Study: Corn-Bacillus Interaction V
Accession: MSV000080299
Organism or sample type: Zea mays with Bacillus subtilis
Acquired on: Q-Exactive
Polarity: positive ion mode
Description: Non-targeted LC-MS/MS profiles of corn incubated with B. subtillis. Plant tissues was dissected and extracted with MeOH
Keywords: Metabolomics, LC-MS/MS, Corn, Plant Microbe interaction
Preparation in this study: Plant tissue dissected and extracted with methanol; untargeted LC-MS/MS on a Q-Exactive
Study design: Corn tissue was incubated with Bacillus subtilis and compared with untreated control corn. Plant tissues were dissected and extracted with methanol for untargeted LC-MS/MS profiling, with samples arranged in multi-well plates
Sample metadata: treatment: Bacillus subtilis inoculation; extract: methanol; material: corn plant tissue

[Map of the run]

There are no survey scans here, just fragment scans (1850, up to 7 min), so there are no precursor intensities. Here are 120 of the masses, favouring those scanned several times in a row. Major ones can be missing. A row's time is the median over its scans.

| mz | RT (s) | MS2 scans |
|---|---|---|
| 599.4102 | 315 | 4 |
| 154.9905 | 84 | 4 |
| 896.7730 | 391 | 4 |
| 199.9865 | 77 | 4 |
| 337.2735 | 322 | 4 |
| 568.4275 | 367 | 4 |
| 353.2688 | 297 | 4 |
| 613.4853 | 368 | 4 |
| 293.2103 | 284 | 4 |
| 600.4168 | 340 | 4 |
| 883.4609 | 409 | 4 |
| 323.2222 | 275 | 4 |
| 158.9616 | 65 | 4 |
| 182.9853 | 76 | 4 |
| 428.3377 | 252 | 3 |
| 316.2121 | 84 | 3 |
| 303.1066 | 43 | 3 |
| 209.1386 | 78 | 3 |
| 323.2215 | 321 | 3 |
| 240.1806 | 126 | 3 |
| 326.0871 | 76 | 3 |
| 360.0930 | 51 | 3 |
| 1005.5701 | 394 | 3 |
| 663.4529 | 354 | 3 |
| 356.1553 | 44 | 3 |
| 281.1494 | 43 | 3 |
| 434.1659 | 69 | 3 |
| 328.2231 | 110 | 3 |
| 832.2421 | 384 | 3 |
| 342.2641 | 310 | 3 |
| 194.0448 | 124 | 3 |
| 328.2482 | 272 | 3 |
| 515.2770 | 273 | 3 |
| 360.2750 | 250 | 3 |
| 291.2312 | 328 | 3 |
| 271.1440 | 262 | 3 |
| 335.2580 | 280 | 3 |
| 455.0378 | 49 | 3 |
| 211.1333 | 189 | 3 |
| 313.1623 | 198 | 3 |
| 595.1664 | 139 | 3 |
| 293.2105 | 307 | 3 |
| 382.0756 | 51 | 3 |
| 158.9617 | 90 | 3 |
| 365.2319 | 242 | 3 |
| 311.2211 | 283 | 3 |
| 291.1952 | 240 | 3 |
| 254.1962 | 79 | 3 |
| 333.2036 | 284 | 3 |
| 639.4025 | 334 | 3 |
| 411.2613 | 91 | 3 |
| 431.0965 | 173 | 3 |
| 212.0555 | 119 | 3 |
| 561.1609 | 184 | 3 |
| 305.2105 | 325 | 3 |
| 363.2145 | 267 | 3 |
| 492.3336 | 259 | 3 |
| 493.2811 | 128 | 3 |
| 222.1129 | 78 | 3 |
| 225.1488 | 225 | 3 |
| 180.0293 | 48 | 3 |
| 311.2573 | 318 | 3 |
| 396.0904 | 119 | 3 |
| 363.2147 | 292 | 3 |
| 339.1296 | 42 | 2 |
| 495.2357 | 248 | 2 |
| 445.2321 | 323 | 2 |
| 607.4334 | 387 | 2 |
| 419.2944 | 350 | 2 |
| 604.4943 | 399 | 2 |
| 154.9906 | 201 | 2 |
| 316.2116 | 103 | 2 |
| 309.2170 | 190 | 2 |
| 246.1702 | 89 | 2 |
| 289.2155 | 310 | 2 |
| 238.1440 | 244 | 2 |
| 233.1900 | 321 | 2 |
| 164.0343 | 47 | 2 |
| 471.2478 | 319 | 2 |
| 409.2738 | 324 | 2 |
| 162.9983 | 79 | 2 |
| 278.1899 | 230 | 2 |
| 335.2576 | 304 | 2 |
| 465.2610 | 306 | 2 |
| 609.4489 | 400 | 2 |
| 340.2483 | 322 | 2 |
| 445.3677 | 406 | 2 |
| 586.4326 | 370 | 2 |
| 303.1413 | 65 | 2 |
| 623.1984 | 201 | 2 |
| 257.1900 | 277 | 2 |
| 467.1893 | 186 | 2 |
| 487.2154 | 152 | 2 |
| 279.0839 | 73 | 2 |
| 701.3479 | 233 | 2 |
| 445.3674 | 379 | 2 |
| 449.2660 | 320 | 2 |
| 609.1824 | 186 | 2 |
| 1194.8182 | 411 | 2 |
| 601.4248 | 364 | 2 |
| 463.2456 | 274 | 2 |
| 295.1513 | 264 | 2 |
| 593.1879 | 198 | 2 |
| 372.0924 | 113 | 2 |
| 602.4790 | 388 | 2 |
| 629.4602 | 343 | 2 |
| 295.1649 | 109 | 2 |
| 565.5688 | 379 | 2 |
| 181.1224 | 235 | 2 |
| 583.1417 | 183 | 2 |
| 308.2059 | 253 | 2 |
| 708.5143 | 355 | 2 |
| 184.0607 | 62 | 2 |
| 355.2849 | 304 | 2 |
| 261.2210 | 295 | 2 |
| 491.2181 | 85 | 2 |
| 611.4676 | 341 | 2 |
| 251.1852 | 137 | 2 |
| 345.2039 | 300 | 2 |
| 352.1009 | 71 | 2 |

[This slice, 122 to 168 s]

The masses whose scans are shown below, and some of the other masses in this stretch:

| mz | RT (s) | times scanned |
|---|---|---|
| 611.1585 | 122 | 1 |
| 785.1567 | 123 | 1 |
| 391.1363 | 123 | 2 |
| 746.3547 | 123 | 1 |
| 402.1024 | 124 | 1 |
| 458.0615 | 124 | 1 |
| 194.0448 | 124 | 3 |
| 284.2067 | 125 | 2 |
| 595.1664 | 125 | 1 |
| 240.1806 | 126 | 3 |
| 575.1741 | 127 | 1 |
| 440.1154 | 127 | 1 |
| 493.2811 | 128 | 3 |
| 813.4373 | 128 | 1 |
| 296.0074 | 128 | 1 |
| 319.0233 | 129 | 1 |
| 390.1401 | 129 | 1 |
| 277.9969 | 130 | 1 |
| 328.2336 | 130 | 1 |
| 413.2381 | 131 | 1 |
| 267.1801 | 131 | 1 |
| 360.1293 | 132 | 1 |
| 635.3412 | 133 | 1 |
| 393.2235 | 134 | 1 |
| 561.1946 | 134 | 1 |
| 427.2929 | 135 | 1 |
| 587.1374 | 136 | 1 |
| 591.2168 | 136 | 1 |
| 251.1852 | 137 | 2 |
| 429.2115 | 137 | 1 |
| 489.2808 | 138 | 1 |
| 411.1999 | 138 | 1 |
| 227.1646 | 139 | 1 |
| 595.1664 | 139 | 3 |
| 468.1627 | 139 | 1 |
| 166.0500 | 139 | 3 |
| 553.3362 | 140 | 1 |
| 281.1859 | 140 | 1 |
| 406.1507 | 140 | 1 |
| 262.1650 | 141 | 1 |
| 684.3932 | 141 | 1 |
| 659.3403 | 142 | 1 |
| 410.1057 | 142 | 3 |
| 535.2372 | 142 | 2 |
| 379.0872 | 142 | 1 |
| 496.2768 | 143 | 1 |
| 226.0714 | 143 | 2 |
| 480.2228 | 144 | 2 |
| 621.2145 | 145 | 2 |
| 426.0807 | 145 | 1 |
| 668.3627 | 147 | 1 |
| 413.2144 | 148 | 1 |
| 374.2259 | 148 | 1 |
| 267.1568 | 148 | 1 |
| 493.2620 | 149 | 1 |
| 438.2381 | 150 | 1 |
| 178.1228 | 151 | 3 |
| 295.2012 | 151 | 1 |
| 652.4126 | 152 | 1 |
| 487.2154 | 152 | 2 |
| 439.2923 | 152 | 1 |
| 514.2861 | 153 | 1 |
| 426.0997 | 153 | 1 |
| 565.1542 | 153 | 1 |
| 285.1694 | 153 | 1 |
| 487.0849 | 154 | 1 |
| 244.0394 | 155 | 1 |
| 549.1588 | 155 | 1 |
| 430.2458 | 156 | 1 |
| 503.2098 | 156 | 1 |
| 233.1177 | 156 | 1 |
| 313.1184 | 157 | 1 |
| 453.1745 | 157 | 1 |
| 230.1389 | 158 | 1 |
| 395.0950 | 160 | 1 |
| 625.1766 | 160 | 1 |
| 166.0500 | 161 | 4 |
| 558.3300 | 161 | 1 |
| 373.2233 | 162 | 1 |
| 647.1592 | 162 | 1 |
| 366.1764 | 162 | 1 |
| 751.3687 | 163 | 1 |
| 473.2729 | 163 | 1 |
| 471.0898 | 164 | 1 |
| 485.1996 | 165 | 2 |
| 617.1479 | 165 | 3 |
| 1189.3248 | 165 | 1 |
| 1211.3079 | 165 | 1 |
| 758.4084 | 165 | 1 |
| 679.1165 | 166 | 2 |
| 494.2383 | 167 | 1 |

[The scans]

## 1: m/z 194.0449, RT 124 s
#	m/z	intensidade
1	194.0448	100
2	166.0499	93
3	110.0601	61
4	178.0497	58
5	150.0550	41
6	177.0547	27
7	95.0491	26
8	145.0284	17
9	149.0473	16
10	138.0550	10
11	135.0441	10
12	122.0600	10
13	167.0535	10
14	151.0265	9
The ion is C9H8NO4+. (p = 1.00).
Peak formulas, by exact mass: 95.0491 = C6H7O+; 110.0601 = C6H8NO+; 122.0600 = C7H8NO+; 135.0441 = C8H7O2+; 138.0550 = C7H8NO2+; 149.0473 = C8H7NO2+•; 150.0550 = C8H8NO2+; 166.0499 = C8H8NO3+; 194.0448 = C9H8NO4+ (precursor)

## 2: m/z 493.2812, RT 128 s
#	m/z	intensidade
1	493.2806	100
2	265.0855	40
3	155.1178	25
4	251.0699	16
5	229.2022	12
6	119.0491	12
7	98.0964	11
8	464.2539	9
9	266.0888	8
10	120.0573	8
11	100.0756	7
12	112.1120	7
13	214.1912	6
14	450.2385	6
Tentatively O=C1C2c3cc(ccc3OC2c2ccc(O)cc2)C2CC(O)=NCCCN1CCCCNCCCN2 or a related isomer (C28H36N4O4, [M+H]+). (p = 0.52).
Peak formulas, by exact mass: 98.0964 = C6H12N+; 100.0756 = C5H10NO+; 112.1120 = C7H14N+; 119.0491 = C8H7O+; 120.0573 = C8H8O+•; 155.1178 = C8H15N2O+; 214.1912 = C11H24N3O+; 229.2022 = C11H25N4O+; 251.0699 = C16H11O3+; 265.0855 = C17H13O3+; 450.2385 = C26H32N3O4+; 464.2539 = C27H34N3O4+; 493.2806 = C28H37N4O4+ (precursor)
Chance of each structure for C28H36N4O4 [M+H]+: 35% O=C1C2c3cc(ccc3OC2c2ccc(O)cc2)C2CC(O)=NCCCN1CCCCNCCCN2; 12% O=C1CC2NCCCNCCCCN(CCCN1)C(=O)C=Cc1ccc(O)c(c1)Oc1ccc2cc1; 11% O=C1CC2NCCCNCCCCN(CCCN1)C(=O)C1c3c(cccc32)OC1c1ccc(O)cc1; 6% O=C1CC2NCCCCNCCCN(CCCN1)C(=O)C1c3cc2ccc3OC1c1ccc(O)cc1; 36% not listed

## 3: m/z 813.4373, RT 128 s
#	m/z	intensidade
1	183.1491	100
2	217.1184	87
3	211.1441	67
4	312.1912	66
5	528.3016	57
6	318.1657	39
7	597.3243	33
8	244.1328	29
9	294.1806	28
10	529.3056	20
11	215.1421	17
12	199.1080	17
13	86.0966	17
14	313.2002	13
C36H61N8O13+; most likely C36H60N8O13 as [M+H]+. No structure assigned. (p = 0.93).
Peak formulas, by exact mass: 86.0966 = C5H12N+; 183.1491 = C10H19N2O+; 199.1080 = C9H15N2O3+; 211.1441 = C11H19N2O2+; 215.1421 = C15H19O+; 244.1328 = C15H18NO2+; 294.1806 = C15H24N3O3+; 312.1912 = C15H26N3O4+; 313.2002 = C17H29O5+

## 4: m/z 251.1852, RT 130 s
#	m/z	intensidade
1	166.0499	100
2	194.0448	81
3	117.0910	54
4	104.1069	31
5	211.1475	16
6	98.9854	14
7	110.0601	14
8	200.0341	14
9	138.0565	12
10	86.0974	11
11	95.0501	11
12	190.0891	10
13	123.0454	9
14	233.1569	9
Small ions: 104.1069 C5H14NO+, 86.0974 C5H12N+. Possible markers: 104.1069 (choline). No confident formula. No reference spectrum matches.

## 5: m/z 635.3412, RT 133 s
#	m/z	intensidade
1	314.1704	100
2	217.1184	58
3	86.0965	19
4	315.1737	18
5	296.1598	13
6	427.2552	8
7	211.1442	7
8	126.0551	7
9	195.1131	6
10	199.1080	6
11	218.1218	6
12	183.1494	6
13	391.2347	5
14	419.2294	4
C30H47N6O9+; most likely C30H46N6O9 as [M+H]+. No structure assigned. (p = 0.94).
Peak formulas, by exact mass: 86.0965 = C5H12N+; 126.0551 = C6H8NO2+; 183.1494 = C10H19N2O+; 195.1131 = C10H15N2O2+; 199.1080 = C9H15N2O3+; 211.1442 = C11H19N2O2+; 296.1598 = C14H22N3O4+; 314.1704 = C14H24N3O5+; 427.2552 = C20H35N4O6+
Chance of each structure for C30H46N6O9 [M+H]+: 13% CC(C)CC(NC(=O)C1CCCN1C(=O)C1CCC(=O)N1)C(=O)N1CCCC1C(=O)N1CCCC1C(=O)NC(C(=O)O)C(C)O (in silico); 3% CCC(C)C(NC(=O)C1CCCN1C(=O)C1CCC(=O)N1)C(=O)N1CCCC1C(=O)N1CCCC1C(=O)NC(C(=O)O)C(C)O (in silico); 84% not listed

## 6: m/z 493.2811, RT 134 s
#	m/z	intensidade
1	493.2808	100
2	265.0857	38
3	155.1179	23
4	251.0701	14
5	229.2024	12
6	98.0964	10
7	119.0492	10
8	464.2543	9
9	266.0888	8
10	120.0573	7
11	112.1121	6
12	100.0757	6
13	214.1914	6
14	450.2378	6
Tentatively O=C1C2c3cc(ccc3OC2c2ccc(O)cc2)C2CC(O)=NCCCN1CCCCNCCCN2 or a related isomer (C28H36N4O4, [M+H]+). (p = 0.52).
Peak formulas, by exact mass: 98.0964 = C6H12N+; 100.0757 = C5H10NO+; 112.1121 = C7H14N+; 119.0492 = C8H7O+; 120.0573 = C8H8O+•; 155.1179 = C8H15N2O+; 214.1914 = C11H24N3O+; 229.2024 = C11H25N4O+; 251.0701 = C16H11O3+; 265.0857 = C17H13O3+; 450.2378 = C26H32N3O4+; 464.2543 = C27H34N3O4+; 493.2808 = C28H37N4O4+ (precursor)
Chance of each structure for C28H36N4O4 [M+H]+: 35% O=C1C2c3cc(ccc3OC2c2ccc(O)cc2)C2CC(O)=NCCCN1CCCCNCCCN2; 12% O=C1CC2NCCCNCCCCN(CCCN1)C(=O)C=Cc1ccc(O)c(c1)Oc1ccc2cc1; 11% O=C1CC2NCCCNCCCCN(CCCN1)C(=O)C1c3c(cccc32)OC1c1ccc(O)cc1; 6% O=C1CC2NCCCCNCCCN(CCCN1)C(=O)C1c3cc2ccc3OC1c1ccc(O)cc1; 36% not listed

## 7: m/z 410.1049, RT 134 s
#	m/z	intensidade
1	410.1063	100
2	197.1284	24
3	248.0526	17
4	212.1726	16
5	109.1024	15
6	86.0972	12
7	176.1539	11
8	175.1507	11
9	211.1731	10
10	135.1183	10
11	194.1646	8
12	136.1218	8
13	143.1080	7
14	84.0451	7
Best ion formula, uncertain: C16H21NNaO10+. This scan alone may not settle the call.

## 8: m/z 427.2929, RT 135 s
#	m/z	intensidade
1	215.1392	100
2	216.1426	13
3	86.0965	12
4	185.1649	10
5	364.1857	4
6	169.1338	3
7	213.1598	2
C21H39N4O5+; most likely C21H38N4O5 as [M+H]+. No structure assigned. (p = 0.98).
Peak formulas, by exact mass: 86.0965 = C5H12N+; 185.1649 = C10H21N2O+; 215.1392 = C10H19N2O3+

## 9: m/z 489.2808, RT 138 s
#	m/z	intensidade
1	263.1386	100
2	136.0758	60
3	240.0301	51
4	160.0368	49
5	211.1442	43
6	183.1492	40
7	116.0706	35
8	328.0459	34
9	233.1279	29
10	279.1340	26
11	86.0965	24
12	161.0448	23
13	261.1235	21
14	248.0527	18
Small ions: 116.0706 C5H10NO2+, 86.0965 C5H12N+. Possible markers: 86.0965 (leucine or isoleucine immonium). No confident formula. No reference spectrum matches.

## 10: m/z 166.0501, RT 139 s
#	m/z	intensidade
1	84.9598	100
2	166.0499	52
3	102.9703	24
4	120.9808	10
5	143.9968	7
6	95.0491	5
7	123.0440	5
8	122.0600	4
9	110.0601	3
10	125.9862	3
The ion is C8H8NO3+. May be an in-source fragment. Much of the strong signal is not assigned to this ion.

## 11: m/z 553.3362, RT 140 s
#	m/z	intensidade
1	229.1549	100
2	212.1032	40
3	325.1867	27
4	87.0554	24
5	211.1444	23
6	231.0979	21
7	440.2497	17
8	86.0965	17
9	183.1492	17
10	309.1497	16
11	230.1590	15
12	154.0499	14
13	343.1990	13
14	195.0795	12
C26H45N6O7+; most likely C26H44N6O7 as [M+H]+. No structure assigned. (p = 0.96).
Peak formulas, by exact mass: 86.0965 = C5H12N+; 87.0554 = C3H7N2O+; 154.0499 = C7H8NO3+; 183.1492 = C10H19N2O+; 195.0795 = C14H11O+; 211.1444 = C11H19N2O2+; 212.1032 = C9H14N3O3+; 229.1549 = C11H21N2O3+; 325.1867 = C15H25N4O4+; 440.2497 = C20H34N5O6+

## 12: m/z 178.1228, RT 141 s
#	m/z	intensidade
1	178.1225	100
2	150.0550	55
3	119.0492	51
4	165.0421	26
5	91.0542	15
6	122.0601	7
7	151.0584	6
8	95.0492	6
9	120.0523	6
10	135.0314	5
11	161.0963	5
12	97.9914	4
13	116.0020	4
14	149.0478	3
C11H16NO+; most likely C11H15NO as [M+H]+. No structure assigned.

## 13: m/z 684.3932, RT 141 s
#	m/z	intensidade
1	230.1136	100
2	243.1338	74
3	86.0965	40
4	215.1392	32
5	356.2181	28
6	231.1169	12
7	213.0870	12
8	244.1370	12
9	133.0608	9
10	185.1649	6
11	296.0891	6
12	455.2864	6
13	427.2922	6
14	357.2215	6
C31H54N7O10+; most likely C31H53N7O10 as [M+H]+. No structure assigned. (p = 0.95). Likely class: Carboxylic acids and derivatives.
Peak formulas, by exact mass: 86.0965 = C5H12N+; 133.0608 = C4H9N2O3+; 185.1649 = C10H21N2O+; 213.0870 = C9H13N2O4+; 215.1392 = C10H19N2O3+; 243.1338 = C11H19N2O4+

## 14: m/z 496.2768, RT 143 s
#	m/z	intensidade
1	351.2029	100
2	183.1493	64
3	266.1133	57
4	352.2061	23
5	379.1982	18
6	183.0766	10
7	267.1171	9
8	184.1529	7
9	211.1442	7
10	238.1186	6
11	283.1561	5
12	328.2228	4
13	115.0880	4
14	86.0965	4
C23H38N5O7+; most likely C23H37N5O7 as [M+H]+. No structure assigned. (p = 0.99).
Peak formulas, by exact mass: 183.0766 = C8H11N2O3+; 183.1493 = C10H19N2O+; 211.1442 = C11H19N2O2+; 238.1186 = C11H16N3O3+; 266.1133 = C12H16N3O4+; 328.2228 = C16H30N3O4+; 351.2029 = C17H27N4O4+; 379.1982 = C18H27N4O5+
Chance of each structure for C23H37N5O7 [M+H]+: 15% CCC(C)C(NC(=O)C1CCCN1C(=O)CNC(=O)C1CCC(=O)N1)C(=O)NC(C(=O)O)C(C)C (in silico); 4% CC(C)CC(NC(=O)C1CCCN1C(=O)CNC(=O)C1CCC(=O)N1)C(=O)NC(C(=O)O)C(C)C (in silico); 81% not listed

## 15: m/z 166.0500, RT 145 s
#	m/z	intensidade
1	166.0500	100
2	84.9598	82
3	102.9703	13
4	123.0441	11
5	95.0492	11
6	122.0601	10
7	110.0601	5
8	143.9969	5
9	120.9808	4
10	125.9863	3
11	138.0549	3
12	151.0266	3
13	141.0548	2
The ion is C8H8NO3+. May be an in-source fragment.

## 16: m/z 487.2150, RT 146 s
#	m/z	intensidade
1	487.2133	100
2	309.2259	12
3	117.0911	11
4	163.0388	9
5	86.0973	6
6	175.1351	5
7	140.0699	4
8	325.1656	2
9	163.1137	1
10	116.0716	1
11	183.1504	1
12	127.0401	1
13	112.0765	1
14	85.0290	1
Small ions: 112.0765 C6H10NO+, 86.0973 C5H12N+, 85.0290 C4H5O2+. Possible markers: 86.0973 (leucine or isoleucine immonium). No confident formula. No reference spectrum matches.

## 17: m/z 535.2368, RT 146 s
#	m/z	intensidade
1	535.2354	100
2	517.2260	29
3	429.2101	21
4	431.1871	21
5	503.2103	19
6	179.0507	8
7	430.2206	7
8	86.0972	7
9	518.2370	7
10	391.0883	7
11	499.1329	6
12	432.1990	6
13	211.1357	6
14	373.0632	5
Mass differences fit H2O to 517.2260, CH4O to 503.2103. Small ions: 86.0972 C5H12N+. Possible markers: 86.0972 (leucine or isoleucine immonium). Ranked ion formulas (unconfirmed): C29H35N4O4S+, score 0.10. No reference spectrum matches.

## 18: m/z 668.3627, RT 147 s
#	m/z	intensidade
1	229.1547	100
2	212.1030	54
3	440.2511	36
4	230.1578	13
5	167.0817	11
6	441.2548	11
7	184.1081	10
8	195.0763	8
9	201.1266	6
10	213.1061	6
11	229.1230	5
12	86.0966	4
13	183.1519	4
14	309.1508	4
C30H50N7O10+; most likely C30H49N7O10 as [M+H]+. No structure assigned. (p = 1.00).
Peak formulas, by exact mass: 86.0966 = C5H12N+; 167.0817 = C8H11N2O2+; 184.1081 = C8H14N3O2+; 195.0763 = C9H11N2O3+; 201.1266 = C14H17O+; 212.1030 = C9H14N3O3+; 229.1230 = C15H17O2+; 229.1547 = C11H21N2O3+; 309.1508 = C9H21N6O6+

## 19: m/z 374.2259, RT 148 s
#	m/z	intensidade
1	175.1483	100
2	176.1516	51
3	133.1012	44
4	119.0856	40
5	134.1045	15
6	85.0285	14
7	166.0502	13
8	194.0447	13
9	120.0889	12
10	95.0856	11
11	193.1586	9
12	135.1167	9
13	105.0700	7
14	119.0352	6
C19H33O7+; most likely C19H32O7 as [M+H]+. No structure assigned. The selected precursor is its M+1 isotope peak. (p = 0.72)

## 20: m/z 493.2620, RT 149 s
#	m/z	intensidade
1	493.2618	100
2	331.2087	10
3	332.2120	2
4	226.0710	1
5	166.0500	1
C21H42NaO11+; most likely C21H42O11 as [M+Na]+. No structure assigned. (p = 0.93).
Peak formulas, by exact mass: 331.2087 = C15H32NaO6+; 493.2618 = C21H42NaO11+ (precursor)

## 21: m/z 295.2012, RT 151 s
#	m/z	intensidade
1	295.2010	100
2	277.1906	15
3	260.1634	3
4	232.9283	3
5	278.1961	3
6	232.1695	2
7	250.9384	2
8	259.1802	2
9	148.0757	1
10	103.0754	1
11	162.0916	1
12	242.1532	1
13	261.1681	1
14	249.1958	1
Formula only (level 4): C16H26N2O3, [M+H]+.
Peak formulas, by exact mass: 103.0754 = C5H11O2+; 148.0757 = C9H10NO+; 162.0916 = C10H12NO+; 232.1695 = C15H22NO+; 242.1532 = C16H20NO+; 249.1958 = C15H25N2O+; 259.1802 = C16H23N2O+; 260.1634 = C16H22NO2+; 277.1906 = C16H25N2O2+; 295.2010 = C16H27N2O3+ (precursor)

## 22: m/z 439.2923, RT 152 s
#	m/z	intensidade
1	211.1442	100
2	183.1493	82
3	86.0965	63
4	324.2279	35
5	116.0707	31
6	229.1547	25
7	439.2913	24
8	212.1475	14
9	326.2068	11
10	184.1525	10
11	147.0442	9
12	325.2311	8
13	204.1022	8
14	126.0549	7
C22H39N4O5+; most likely C22H38N4O5 as [M+H]+. No structure assigned. (p = 0.98). Likely class: Polypeptides.
Peak formulas, by exact mass: 86.0965 = C5H12N+; 116.0707 = C5H10NO2+; 126.0549 = C6H8NO2+; 147.0442 = C9H7O2+; 183.1493 = C10H19N2O+; 204.1022 = C12H14NO2+; 211.1442 = C11H19N2O2+; 229.1547 = C11H21N2O3+; 324.2279 = C17H30N3O3+; 326.2068 = C16H28N3O4+; 439.2913 = C22H39N4O5+ (precursor)
Chance of each structure for C22H38N4O5 [M+H]+: 7% CC(C)CC(N)C(=O)N1CCCC1C(=O)NC(CC(C)C)C(=O)N1CCCC1C(=O)O (in silico); 4% CCC(C)C(N)C(=O)N1CCCC1C(=O)NC(CC(C)C)C(=O)N1CCCC1C(=O)O (in silico); 3% CCC(C)C(NC(=O)C1CCCN1C(=O)C(N)CC(C)C)C(=O)N1CCCC1C(=O)O (in silico); 86% not listed

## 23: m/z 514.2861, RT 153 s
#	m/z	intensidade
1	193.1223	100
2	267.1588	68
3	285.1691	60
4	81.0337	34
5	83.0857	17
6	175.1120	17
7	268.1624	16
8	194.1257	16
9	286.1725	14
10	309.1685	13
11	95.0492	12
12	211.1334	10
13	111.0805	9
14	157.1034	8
C22H44NO12+; most likely C22H40O12 as [M+NH4]+. No structure assigned. (p = 0.93).
Peak formulas, by exact mass: 81.0337 = C5H5O+; 83.0857 = C6H11+; 95.0492 = C6H7O+; 111.0805 = C7H11O+; 175.1120 = C12H15O+; 193.1223 = C12H17O2+; 211.1334 = C12H19O3+; 267.1588 = C15H23O4+

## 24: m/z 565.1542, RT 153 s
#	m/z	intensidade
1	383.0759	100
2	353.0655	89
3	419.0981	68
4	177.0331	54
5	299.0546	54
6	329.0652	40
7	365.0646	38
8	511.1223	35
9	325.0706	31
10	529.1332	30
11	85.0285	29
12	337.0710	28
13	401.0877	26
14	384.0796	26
C26H29O14+; most likely C26H28O14 as [M+H]+. No structure assigned. (p = 0.95).
Peak formulas, by exact mass: 85.0285 = C4H5O2+; 299.0546 = C16H11O6+; 325.0706 = C18H13O6+; 329.0652 = C17H13O7+; 337.0710 = C19H13O6+; 353.0655 = C19H13O7+; 383.0759 = C20H15O8+; 401.0877 = C20H17O9+; 419.0981 = C20H19O10+; 511.1223 = C26H23O11+; 529.1332 = C26H25O12+

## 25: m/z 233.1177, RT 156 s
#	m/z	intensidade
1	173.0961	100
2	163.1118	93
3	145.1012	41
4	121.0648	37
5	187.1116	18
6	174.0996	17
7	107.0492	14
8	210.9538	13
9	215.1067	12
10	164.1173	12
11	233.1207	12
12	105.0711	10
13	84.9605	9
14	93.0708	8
The ion is C14H17O3+. (p = 1.00).
Peak formulas, by exact mass: 93.0708 = C7H9+; 107.0492 = C7H7O+; 121.0648 = C8H9O+; 145.1012 = C11H13+; 163.1118 = C11H15O+; 173.0961 = C12H13O+; 187.1116 = C13H15O+; 215.1067 = C14H15O2+

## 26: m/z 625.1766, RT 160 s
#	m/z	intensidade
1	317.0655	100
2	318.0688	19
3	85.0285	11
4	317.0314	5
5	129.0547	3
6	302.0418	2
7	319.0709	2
C28H32O16, seen as [M+H]+. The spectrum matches isorhamnetin-3-O-rutinoside, COc1cc(-c2oc3cc(O)cc(O)c3c(=O)c2OC2OC(COC3OC(C)C(O)C(O)C3O)C(O)C(O)C2O)ccc1O (MSI level 2). The spectrum does not separate it from Isorhamnetin 3-O-neohesperidoside (COc1cc(-c2oc3cc(O)cc(O)c3c(=O)c2OC2OC(CO)C(O)C(O)C2OC2OC(C)C(O)C(O)C2O)ccc1O).
Peak formulas, by exact mass: 85.0285 = C4H5O2+; 129.0547 = C6H9O3+; 317.0655 = C16H13O7+

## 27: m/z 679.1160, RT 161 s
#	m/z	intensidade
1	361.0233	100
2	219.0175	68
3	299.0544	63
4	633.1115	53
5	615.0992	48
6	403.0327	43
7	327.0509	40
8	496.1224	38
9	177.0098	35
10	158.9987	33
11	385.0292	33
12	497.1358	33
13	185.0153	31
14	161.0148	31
Mass differences fit CH2O2 to 633.1115, CH2O2 + H2O to 615.0992. No confident formula. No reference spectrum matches.

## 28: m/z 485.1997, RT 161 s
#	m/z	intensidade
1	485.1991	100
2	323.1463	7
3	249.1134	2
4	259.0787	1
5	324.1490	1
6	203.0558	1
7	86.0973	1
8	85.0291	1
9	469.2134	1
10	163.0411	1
Mass differences fit C6H10O5 to 323.1463. Small ions: 86.0973 C5H12N+, 85.0291 C4H5O2+. No confident formula. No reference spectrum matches.

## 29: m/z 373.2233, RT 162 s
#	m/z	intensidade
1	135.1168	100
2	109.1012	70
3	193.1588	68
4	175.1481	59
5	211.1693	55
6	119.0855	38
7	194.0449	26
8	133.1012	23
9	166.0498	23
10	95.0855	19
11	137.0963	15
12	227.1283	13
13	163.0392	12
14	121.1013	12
C19H33O7+; most likely C19H32O7 as [M+H]+. No structure assigned. (p = 0.96).
Peak formulas, by exact mass: 95.0855 = C7H11+; 109.1012 = C8H13+; 119.0855 = C9H11+; 121.1013 = C9H13+; 133.1012 = C10H13+; 135.1168 = C10H15+; 137.0963 = C9H13O+; 163.0392 = C9H7O3+; 175.1481 = C13H19+; 193.1588 = C13H21O+; 211.1693 = C13H23O2+; 227.1283 = C12H19O4+
Chance of each structure for C19H32O7 [M+H]+: 12% CC1=CC(=O)CC(C)(C)C1CCC(C)OC1OC(CO)C(O)C(O)C1O; 88% not listed

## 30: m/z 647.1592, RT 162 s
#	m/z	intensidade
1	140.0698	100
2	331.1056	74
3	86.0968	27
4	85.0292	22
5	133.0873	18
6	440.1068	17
Appears at about the same time as scan 26, and the two masses fit one molecule, C28H32O16, as [M+H]+ there and [M+Na]+ here. From this scan alone: Small ions: 86.0968 C5H12N+, 85.0292 C4H5O2+. Possible markers: 86.0968 (leucine or isoleucine immonium). No confident formula. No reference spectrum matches.

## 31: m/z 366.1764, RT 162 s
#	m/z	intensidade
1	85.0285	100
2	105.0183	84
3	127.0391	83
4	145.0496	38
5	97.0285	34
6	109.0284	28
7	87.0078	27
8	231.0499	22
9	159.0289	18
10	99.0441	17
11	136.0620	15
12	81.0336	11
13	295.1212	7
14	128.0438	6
C15H28NO9+; most likely C15H24O9 as [M+NH4]+. No structure assigned. (p = 0.98).
Peak formulas, by exact mass: 81.0336 = C5H5O+; 85.0285 = C4H5O2+; 87.0078 = C3H3O3+; 97.0285 = C5H5O2+; 99.0441 = C5H7O2+; 105.0183 = C3H5O4+; 109.0284 = C6H5O2+; 127.0391 = C6H7O3+; 145.0496 = C6H9O4+; 159.0289 = C6H7O5+
Chance of each structure for C15H24O9 [M+NH4]+: 43% CCC=CCCOC1OC(COC(=O)CC(=O)O)C(O)C(O)C1O; 57% not listed

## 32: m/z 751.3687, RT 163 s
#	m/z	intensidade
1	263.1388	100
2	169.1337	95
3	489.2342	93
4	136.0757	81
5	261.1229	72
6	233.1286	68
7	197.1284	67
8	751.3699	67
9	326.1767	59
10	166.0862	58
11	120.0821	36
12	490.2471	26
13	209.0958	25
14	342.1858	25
Likely CC(C)C(NC(=O)C1CCCN1C(=O)C(N)Cc1ccc(O)cc1)C(=O)NC(CCC(=O)O)C(=O)N1CCCC1C(=O)NC(Cc1ccccc1)C(=O)O or a close isomer (C38H50N6O10, [M+H]+). (p = 0.78).
Peak formulas, by exact mass: 136.0757 = C8H10NO+; 166.0862 = C9H12NO2+; 169.1337 = C9H17N2O+; 197.1284 = C10H17N2O2+; 209.0958 = C15H13O+; 233.1286 = C13H17N2O2+; 261.1229 = C14H17N2O3+; 263.1388 = C14H19N2O3+; 326.1767 = C20H24NO3+; 489.2342 = C24H33N4O7+; 490.2471 = C27H32N5O4+; 751.3699 = C38H51N6O10+ (precursor)

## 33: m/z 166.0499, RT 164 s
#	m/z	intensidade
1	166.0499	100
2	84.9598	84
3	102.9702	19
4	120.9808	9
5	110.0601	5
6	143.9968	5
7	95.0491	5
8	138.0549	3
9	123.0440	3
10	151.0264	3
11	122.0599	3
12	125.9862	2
Reads as calcium adduct ion (CaC2H12N3O3+). (p = 0.59)

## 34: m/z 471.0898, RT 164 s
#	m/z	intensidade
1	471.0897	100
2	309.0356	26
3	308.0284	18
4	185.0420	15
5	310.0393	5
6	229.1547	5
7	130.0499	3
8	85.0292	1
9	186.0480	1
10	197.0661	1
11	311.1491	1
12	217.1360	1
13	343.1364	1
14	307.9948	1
Likely Kaempferol-3-O-glucoside, O=c1c(OC2OC(CO)C(O)C(O)C2O)c(-c2ccc(O)cc2)oc2cc(O)cc(O)c12 or a close isomer (C21H20O11, [M+Na]+). (p = 0.81).
Peak formulas, by exact mass: 85.0292 = C4H5O2+; 185.0420 = C6H10NaO5+; 308.0284 = C15H9NaO6+•; 309.0356 = C15H10NaO6+; 471.0897 = C21H20NaO11+ (precursor)

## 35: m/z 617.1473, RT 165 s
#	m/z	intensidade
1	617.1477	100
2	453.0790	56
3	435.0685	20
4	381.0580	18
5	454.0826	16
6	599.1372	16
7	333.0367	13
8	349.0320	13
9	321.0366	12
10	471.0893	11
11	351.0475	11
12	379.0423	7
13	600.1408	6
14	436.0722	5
Likely 2''-O-rhamnosylisoorietin, CC1OC(OC2C(c3c(O)cc4oc(-c5ccc(O)c(O)c5)cc(=O)c4c3O)OC(CO)C(O)C2O)C(O)C(O)C1O or a close isomer (C27H30O15, [M+Na]+). (p = 0.85).
Peak formulas, by exact mass: 321.0366 = C16H10NaO6+; 333.0367 = C17H10NaO6+; 349.0320 = C17H10NaO7+; 351.0475 = C17H12NaO7+; 379.0423 = C18H12NaO8+; 381.0580 = C18H14NaO8+; 435.0685 = C21H16NaO9+; 453.0790 = C21H18NaO10+; 471.0893 = C21H20NaO11+; 599.1372 = C27H28NaO14+; 617.1477 = C27H30NaO15+ (precursor)
Chance of each structure for C27H30O15 [M+Na]+: 33% 2''-O-rhamnosylisoorietin, CC1OC(OC2C(c3c(O)cc4oc(-c5ccc(O)c(O)c5)cc(=O)c4c3O)OC(CO)C(O)C2O)C(O)C(O)C1O; 4% Orientin 2''-O-rhamnoside, CC1OC(OC2C(c3c(O)cc(O)c4c(=O)cc(-c5ccc(O)c(O)c5)oc34)OC(CO)C(O)C2O)C(O)C(O)C1O; 63% not listed

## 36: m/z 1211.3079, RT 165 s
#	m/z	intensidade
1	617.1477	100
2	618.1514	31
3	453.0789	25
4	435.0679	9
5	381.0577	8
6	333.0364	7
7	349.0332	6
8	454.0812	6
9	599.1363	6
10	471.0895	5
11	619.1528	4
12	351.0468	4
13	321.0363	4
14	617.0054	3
Elutes with scan 35, and the two masses fit one molecule, C27H30O15, as [M+Na]+ there and [2M+Na]+ here. That would make the ion C54H60NaO30+.

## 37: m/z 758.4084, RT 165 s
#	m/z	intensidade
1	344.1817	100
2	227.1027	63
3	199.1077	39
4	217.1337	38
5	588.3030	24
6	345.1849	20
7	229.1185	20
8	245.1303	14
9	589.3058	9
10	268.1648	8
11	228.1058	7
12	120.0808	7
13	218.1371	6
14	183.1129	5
C37H56N7O10+; most likely C37H55N7O10 as [M+H]+. No structure assigned. (p = 0.87).
Peak formulas, by exact mass: 120.0808 = C8H10N+; 183.1129 = C9H15N2O2+; 199.1077 = C9H15N2O3+; 217.1337 = C13H17N2O+; 268.1648 = C13H22N3O3+; 588.3030 = C29H42N5O8+
Chance of each structure for C37H55N7O10 [M+H]+: 22% CC(NC(=O)C(N)C(C)C)C(=O)N1CCCC1C(=O)NC(Cc1ccccc1)C(=O)N1CCCC1C(=O)NC(CCC(=O)O)C(=O)NC(C(=O)O)C(C)C (in silico); 78% not listed

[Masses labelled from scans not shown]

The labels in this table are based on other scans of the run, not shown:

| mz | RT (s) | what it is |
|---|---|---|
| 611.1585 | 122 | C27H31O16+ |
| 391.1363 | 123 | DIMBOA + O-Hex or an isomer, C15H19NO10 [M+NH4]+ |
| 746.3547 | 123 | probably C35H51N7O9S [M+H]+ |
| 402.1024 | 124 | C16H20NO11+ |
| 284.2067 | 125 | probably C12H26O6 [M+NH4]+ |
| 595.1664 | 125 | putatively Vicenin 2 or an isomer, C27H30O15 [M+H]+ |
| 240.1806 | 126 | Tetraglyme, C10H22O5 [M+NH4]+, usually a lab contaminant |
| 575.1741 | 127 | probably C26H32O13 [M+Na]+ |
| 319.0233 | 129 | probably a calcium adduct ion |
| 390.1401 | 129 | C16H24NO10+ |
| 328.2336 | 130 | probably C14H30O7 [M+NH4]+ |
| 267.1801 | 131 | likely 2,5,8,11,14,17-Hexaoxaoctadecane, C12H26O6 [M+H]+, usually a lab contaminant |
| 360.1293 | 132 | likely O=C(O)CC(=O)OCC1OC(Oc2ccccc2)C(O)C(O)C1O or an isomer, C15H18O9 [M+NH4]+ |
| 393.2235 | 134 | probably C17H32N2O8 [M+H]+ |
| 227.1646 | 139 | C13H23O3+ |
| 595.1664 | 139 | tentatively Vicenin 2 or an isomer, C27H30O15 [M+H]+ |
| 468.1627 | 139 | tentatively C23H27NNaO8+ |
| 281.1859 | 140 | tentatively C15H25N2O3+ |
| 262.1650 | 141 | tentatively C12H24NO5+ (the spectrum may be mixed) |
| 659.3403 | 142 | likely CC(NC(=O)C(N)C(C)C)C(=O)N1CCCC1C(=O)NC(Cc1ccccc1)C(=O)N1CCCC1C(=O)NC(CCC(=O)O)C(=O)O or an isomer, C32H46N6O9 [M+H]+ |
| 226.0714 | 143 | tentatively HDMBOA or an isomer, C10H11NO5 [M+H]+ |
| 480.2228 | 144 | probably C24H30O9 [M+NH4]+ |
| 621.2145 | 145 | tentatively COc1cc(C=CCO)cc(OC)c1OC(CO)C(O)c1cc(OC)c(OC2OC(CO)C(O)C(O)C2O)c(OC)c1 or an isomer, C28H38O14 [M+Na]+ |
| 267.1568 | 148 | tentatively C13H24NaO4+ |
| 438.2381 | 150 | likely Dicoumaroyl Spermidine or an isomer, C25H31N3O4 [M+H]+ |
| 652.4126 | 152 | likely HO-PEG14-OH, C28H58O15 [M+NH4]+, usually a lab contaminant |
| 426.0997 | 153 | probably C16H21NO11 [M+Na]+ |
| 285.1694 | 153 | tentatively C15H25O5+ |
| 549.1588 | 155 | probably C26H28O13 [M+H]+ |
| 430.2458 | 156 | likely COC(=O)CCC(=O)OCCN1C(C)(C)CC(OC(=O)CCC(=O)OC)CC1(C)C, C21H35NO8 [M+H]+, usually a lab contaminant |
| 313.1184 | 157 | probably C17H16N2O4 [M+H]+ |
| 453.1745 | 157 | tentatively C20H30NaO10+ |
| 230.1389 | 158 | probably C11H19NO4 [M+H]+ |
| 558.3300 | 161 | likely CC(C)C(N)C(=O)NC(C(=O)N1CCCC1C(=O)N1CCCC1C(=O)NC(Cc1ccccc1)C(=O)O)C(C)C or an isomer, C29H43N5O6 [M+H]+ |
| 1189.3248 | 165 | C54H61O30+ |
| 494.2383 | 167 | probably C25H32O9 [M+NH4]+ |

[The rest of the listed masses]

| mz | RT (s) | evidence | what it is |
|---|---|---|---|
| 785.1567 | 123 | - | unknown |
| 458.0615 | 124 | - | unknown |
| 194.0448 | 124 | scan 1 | C9H8NO4+ |
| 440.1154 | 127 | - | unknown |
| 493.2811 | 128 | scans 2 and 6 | tentatively O=C1C2c3cc(ccc3OC2c2ccc(O)cc2)C2CC(O)=NCCCN1CCCCNCCCN2 or an isomer, C28H36N4O4 [M+H]+ |
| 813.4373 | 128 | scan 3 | probably C36H60N8O13 [M+H]+ |
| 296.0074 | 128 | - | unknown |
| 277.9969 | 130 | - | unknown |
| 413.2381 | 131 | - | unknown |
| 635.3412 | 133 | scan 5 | probably C30H46N6O9 [M+H]+ |
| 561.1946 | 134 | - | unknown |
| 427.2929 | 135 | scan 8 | probably C21H38N4O5 [M+H]+ |
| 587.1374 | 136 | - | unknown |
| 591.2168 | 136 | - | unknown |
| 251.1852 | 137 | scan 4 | unknown |
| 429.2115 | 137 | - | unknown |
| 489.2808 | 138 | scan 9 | unknown |
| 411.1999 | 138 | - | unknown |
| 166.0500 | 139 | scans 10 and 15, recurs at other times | probably C8H8NO3+ (the spectrum may be mixed) (perhaps background, or a peak's tail) |
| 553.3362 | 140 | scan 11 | probably C26H44N6O7 [M+H]+ |
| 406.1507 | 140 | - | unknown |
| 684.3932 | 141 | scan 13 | probably C31H53N7O10 [M+H]+ |
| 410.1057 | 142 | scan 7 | tentatively C16H21NNaO10+ |
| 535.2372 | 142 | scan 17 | unknown |
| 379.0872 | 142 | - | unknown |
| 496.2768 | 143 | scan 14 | probably C23H37N5O7 [M+H]+ |
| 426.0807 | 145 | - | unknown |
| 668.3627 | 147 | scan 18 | probably C30H49N7O10 [M+H]+ |
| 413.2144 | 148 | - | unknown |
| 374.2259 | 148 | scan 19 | perhaps an isotope peak of C19H33O7+ |
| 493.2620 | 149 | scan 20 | probably C21H42O11 [M+Na]+ |
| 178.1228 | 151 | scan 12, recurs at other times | probably C11H15NO [M+H]+ (perhaps background, or a peak's tail) |
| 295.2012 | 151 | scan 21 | probably C16H26N2O3 [M+H]+ |
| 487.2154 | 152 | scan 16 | unknown |
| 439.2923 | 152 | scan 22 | probably C22H38N4O5 [M+H]+ |
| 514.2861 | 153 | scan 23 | probably C22H40O12 [M+NH4]+ |
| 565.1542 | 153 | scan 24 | probably C26H28O14 [M+H]+ |
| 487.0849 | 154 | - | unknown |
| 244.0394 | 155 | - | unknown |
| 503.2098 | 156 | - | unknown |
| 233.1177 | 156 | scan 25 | C14H17O3+ |
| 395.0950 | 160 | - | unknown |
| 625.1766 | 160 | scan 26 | putatively isorhamnetin-3-O-rutinoside or an isomer, C28H32O16 [M+H]+ |
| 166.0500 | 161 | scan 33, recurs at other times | probably a calcium adduct ion (perhaps background, or a peak's tail) |
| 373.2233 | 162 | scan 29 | probably C19H32O7 [M+H]+ |
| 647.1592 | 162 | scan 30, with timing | probably [M+Na]+ of the molecule that gives 625.1766 (putatively isorhamnetin-3-O-rutinoside or an isomer) |
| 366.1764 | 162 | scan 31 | probably C15H24O9 [M+NH4]+ |
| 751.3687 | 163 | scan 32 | likely CC(C)C(NC(=O)C1CCCN1C(=O)C(N)Cc1ccc(O)cc1)C(=O)NC(CCC(=O)O)C(=O)N1CCCC1C(=O)NC(Cc1ccccc1)C(=O)O or an isomer, C38H50N6O10 [M+H]+ |
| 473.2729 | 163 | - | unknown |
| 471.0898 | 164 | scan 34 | likely Kaempferol-3-O-glucoside or an isomer, C21H20O11 [M+Na]+ |
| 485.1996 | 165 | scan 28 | unknown |
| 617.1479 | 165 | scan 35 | likely 2''-O-rhamnosylisoorietin or an isomer, C27H30O15 [M+Na]+ |
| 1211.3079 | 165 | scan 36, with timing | probably [2M+Na]+ of the molecule that gives 617.1479 (likely 2''-O-rhamnosylisoorietin or an isomer) |
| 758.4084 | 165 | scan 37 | probably C37H55N7O10 [M+H]+ |
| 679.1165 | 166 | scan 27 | unknown |

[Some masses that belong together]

- At 160 s, 2 masses probably come from one molecule, putatively isorhamnetin-3-O-rutinoside or an isomer (C28H32O16): 625.1766 [M+H]+ and 647.1592 [M+Na]+.
- At 165 s, 2 masses probably come from one molecule, likely 2''-O-rhamnosylisoorietin or an isomer (C27H30O15): 617.1479 [M+Na]+ and 1211.3079 [2M+Na]+.